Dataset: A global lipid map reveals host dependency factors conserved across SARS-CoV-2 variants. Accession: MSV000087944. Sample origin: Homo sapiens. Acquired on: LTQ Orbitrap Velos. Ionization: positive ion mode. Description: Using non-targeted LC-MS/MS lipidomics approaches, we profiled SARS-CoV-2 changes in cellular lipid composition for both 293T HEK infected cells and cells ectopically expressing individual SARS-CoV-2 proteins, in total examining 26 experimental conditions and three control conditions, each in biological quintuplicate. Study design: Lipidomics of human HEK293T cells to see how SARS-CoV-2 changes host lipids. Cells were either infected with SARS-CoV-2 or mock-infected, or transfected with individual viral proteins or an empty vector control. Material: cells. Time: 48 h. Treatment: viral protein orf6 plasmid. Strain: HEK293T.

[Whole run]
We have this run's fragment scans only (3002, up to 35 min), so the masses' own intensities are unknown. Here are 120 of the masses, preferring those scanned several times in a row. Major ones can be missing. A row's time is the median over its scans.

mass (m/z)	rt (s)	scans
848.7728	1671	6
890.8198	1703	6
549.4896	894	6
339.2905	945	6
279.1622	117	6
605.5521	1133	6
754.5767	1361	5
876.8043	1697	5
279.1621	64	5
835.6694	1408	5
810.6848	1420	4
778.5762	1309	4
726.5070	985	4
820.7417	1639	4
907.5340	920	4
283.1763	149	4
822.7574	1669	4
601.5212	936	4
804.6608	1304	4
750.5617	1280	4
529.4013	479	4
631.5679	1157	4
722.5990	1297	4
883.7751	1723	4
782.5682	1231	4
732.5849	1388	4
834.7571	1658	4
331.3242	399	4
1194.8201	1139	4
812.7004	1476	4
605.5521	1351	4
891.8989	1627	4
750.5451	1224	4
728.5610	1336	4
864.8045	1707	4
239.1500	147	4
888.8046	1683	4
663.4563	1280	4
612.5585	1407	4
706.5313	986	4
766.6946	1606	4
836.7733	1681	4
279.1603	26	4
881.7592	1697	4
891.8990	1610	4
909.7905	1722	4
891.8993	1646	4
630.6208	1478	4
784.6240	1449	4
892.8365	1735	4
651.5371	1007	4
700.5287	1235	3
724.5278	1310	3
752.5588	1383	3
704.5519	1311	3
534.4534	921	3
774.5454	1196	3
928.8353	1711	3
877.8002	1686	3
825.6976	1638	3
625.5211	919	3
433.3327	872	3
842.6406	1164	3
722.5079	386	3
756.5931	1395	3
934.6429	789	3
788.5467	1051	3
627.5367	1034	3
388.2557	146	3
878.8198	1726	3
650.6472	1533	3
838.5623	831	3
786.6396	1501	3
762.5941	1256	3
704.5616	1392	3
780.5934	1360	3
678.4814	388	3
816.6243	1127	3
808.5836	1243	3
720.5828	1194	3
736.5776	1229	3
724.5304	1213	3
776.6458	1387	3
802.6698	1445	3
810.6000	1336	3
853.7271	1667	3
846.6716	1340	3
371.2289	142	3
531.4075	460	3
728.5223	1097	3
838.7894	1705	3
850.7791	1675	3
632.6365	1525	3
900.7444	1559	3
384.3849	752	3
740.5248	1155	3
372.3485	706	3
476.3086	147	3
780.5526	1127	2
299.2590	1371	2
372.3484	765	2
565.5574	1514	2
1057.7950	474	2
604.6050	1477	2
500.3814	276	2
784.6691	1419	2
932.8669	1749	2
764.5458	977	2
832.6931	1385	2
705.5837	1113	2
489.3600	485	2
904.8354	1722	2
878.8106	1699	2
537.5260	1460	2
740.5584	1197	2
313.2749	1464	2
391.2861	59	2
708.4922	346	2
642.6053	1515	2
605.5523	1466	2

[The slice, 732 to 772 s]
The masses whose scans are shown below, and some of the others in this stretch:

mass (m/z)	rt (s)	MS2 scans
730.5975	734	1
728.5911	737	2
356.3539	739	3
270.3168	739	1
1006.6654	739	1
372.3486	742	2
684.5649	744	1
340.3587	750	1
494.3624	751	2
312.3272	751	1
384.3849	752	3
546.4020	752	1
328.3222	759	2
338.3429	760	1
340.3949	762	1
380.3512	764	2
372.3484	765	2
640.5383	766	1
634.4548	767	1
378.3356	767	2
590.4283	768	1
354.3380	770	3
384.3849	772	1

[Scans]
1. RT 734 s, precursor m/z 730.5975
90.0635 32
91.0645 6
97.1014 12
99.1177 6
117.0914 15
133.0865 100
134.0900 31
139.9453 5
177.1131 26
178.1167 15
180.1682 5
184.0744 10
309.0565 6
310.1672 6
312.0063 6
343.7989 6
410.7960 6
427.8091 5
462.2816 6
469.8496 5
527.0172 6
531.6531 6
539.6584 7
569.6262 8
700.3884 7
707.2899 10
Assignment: C38H82NO11+; most likely C38H78O11 as [M+NH4]+. No structure assigned. What was isolated is the M+2 isotope of that ion.

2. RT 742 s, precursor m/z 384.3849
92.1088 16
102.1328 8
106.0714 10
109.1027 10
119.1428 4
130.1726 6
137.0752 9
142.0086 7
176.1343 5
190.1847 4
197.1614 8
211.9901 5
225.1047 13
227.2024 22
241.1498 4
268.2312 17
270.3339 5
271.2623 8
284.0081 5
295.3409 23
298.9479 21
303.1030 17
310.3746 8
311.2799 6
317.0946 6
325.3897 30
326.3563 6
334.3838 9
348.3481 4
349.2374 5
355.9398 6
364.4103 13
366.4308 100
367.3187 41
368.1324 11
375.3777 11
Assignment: Tentative composition C24H50NO2+. Some main peaks are unassigned, so the spectrum may be mixed.

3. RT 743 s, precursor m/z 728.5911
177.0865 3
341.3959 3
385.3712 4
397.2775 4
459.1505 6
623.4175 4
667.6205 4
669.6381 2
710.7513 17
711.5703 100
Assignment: Tentative composition C38H82NO11+. This scan alone may not settle the call.

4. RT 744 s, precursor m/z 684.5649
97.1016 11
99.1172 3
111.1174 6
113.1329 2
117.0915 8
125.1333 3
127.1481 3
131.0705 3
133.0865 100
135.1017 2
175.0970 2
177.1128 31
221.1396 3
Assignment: [M+NH4]+ of C36H74O10; a weak lead is CCCCCCCCCCCCCCCCCCOCCOCCOCCOCCOCCOCCOCCOCCOCCO or something close to it. Class: Organooxygen compounds.
Peaks: 97.1016 C7H13+; 111.1174 C8H15+; 117.0915 C6H13O2+

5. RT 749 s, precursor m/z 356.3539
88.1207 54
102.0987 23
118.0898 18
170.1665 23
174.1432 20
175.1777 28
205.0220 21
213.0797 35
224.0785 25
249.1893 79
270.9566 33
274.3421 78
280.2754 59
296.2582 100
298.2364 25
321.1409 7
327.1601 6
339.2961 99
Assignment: Tentative composition C22H46NO2+. Some main peaks are unassigned, so the spectrum may be mixed.

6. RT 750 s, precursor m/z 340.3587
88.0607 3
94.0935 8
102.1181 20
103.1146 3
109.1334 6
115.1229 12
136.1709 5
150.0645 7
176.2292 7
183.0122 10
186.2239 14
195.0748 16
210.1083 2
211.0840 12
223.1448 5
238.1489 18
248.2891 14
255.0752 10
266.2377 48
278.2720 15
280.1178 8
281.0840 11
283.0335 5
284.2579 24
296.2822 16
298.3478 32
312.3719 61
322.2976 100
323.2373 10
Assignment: Tentative composition C22H46NO+. This scan alone may not settle the call. Some main peaks are unassigned, so the spectrum may be mixed.

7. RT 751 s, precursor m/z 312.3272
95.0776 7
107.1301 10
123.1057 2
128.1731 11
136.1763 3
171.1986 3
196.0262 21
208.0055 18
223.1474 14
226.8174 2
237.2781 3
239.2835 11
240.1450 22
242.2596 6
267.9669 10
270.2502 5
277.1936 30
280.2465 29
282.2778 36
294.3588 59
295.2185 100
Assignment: The ion is C20H42NO+. This scan alone may not settle the call. Some main peaks are unassigned, so the spectrum may be mixed.

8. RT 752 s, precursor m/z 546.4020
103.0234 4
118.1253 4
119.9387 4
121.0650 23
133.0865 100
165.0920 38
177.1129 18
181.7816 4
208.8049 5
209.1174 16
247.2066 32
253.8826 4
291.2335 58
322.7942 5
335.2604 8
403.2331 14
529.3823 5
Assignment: [M+NH4]+ of C29H52O8; a weak lead is CCCCCCCCCc1ccc(OCCOCCOCCOCCOCCOCCOCCO)cc1 or something close to it.
Possible structures for C29H52O8 [M+NH4]+ (probability): CCCCCCCCCc1ccc(OCCOCCOCCOCCOCCOCCOCCO)cc1: 0.21; CCCCCCC(C)(C)c1ccc(OCCOCCOCCOCCOCCOCCOCCO)cc1: 0.17; not listed: 0.62
Peaks: 121.0650 C8H9O+; 165.0920 C10H13O2+; 209.1174 C12H17O3+; 247.2066 C17H27O+; 291.2335 C19H31O2+; 403.2331 C20H35O8+

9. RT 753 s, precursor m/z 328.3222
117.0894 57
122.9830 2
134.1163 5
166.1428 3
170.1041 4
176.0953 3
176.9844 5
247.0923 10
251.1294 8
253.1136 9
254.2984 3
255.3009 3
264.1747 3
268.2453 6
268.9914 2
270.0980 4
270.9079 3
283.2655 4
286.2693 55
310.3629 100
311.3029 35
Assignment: Tentative composition C20H42NO2+. Some main peaks are unassigned, so the spectrum may be mixed.

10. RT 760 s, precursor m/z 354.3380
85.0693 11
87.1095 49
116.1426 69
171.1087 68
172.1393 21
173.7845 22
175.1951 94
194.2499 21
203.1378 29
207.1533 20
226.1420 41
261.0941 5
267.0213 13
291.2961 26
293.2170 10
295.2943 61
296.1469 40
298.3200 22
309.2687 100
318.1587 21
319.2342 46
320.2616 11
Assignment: Tentative composition C22H44NO2+. Some main peaks are unassigned, so the spectrum may be mixed.

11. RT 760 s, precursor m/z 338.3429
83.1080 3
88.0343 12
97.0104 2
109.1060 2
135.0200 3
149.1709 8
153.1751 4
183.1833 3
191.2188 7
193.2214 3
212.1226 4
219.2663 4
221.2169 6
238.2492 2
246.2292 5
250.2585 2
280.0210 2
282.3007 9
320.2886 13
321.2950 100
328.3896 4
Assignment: Tentative composition C22H44NO+. This scan alone may not settle the call. Some main peaks are unassigned, so the spectrum may be mixed.

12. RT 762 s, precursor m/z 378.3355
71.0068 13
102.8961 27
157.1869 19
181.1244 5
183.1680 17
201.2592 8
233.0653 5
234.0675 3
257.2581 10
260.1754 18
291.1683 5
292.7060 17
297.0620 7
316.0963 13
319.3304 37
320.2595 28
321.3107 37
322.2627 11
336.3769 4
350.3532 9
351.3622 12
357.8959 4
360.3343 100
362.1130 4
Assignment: The ion is C22H45NNaO2+. This ion alone may not settle the call. Some main peaks are unassigned, so the spectrum may be mixed.

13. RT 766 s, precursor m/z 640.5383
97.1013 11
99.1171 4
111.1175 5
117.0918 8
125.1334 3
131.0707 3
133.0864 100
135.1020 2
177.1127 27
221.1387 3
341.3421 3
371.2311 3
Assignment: [M+NH4]+ of C34H70O9; a weak lead is CCCCCCCCCCCCCCCCCCOCCOCCOCCOCCOCCOCCOCCOCCO or something close to it.
Peaks: 97.1013 C7H13+; 111.1175 C8H15+; 117.0918 C6H13O2+

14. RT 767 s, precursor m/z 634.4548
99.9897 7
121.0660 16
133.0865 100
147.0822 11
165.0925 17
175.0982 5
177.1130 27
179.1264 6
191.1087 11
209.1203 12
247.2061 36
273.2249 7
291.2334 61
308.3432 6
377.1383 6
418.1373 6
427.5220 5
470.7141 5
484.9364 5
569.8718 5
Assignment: [M+NH4]+ of C33H60O10; best candidate, uncertain: Nonoxynol-9, CCCCCCCCCc1ccc(OCCOCCOCCOCCOCCOCCOCCOCCOCCO)cc1. This scan alone may not settle the call.
Possible structures for C33H60O10 [M+NH4]+ (probability): Nonoxynol-9, CCCCCCCCCc1ccc(OCCOCCOCCOCCOCCOCCOCCOCCOCCO)cc1: 0.67; CCC(C)CCC(CC)c1ccc(OCCOCCOCCOCCOCCOCCOCCOCCOCCO)cc1: 0.07; CCC(C)CC(C)(CC)c1ccc(OCCOCCOCCOCCOCCOCCOCCOCCOCCO)cc1: 0.04; CCCCCCC(C)(C)c1ccc(OCCOCCOCCOCCOCCOCCOCCOCCOCCO)cc1: 0.03; not listed: 0.19
Peaks: 121.0660 C8H9O+; 133.0865 C6H13O3+; 165.0925 C10H13O2+; 177.1130 C8H17O4+; 209.1203 C15H15N+•; 247.2061 C17H27O+; 291.2334 C19H31O2+

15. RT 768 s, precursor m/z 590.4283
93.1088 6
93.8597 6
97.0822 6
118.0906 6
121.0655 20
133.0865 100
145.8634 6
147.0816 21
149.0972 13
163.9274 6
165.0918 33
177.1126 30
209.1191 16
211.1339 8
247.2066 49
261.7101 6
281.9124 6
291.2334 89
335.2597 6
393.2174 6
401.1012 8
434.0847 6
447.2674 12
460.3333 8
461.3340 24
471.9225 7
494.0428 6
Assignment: [M+NH4]+ of C31H56O9; a weak lead is CCCCCCCCCc1ccc(OCCOCCOCCOCCOCCOCCOCCOCCO)cc1 or something close to it.
Possible structures for C31H56O9 [M+NH4]+ (probability): CCCCCCCCCc1ccc(OCCOCCOCCOCCOCCOCCOCCOCCO)cc1: 0.33; CCC(C)CCC(CC)c1ccc(OCCOCCOCCOCCOCCOCCOCCOCCO)cc1: 0.04; CCCCCCC(C)(C)c1ccc(OCCOCCOCCOCCOCCOCCOCCOCCO)cc1: 0.04; CCCCC(CCCC)c1ccc(OCCOCCOCCOCCOCCOCCOCCOCCO)cc1: 0.03; not listed: 0.56
Peaks: 121.0655 C8H9O+; 147.0816 C10H11O+; 149.0972 C10H13O+; 165.0918 C10H13O2+; 211.1339 C12H19O3+; 247.2066 C17H27O+; 291.2334 C19H31O2+

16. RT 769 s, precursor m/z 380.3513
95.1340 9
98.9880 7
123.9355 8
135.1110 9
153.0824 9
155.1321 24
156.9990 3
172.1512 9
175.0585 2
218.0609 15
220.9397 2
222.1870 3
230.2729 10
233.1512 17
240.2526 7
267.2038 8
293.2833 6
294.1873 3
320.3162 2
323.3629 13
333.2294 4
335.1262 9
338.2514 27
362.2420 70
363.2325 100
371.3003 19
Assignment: Tentative composition C22H47NNaO2+. This ion alone may not settle the call. Some main peaks are unassigned, so the spectrum may be mixed.

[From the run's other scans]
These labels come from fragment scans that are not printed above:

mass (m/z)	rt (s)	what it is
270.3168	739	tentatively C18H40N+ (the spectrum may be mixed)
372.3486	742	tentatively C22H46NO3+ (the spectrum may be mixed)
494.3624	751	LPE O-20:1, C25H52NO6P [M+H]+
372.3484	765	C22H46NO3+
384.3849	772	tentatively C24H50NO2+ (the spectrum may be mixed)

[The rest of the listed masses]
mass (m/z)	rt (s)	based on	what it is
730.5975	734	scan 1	perhaps an isotope peak of C38H82NO11+
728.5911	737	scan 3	tentatively C38H82NO11+
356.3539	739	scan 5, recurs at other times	tentatively C22H46NO2+ (the spectrum may be mixed) (perhaps background, or a peak's tail)
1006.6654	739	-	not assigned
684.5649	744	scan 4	tentatively CCCCCCCCCCCCCCCCCCOCCOCCOCCOCCOCCOCCOCCOCCOCCO or an isomer, C36H74O10 [M+NH4]+, usually a lab contaminant
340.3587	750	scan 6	tentatively C22H46NO+ (the spectrum may be mixed)
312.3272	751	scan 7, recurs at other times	probably C20H42NO+ (the spectrum may be mixed) (perhaps background, or a peak's tail)
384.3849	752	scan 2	tentatively C24H50NO2+ (the spectrum may be mixed)
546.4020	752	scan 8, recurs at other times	tentatively CCCCCCCCCc1ccc(OCCOCCOCCOCCOCCOCCOCCO)cc1 or an isomer, C29H52O8 [M+NH4]+, usually a lab contaminant (perhaps background, or a peak's tail)
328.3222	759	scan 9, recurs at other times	tentatively C20H42NO2+ (the spectrum may be mixed) (perhaps background, or a peak's tail)
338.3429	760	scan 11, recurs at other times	tentatively C22H44NO+ (the spectrum may be mixed) (perhaps background, or a peak's tail)
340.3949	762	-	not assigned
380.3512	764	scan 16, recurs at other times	tentatively C22H47NNaO2+ (the spectrum may be mixed) (perhaps background, or a peak's tail)
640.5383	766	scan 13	tentatively CCCCCCCCCCCCCCCCCCOCCOCCOCCOCCOCCOCCOCCOCCO or an isomer, C34H70O9 [M+NH4]+, usually a lab contaminant
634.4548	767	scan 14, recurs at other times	tentatively Nonoxynol-9, C33H60O10 [M+NH4]+, usually a lab contaminant (perhaps background, or a peak's tail)
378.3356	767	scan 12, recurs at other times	probably C22H45NNaO2+ (the spectrum may be mixed) (perhaps background, or a peak's tail)
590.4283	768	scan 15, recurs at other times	tentatively CCCCCCCCCc1ccc(OCCOCCOCCOCCOCCOCCOCCOCCO)cc1 or an isomer, C31H56O9 [M+NH4]+, usually a lab contaminant (perhaps background, or a peak's tail)
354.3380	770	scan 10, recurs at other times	tentatively C22H44NO2+ (the spectrum may be mixed) (perhaps background, or a peak's tail)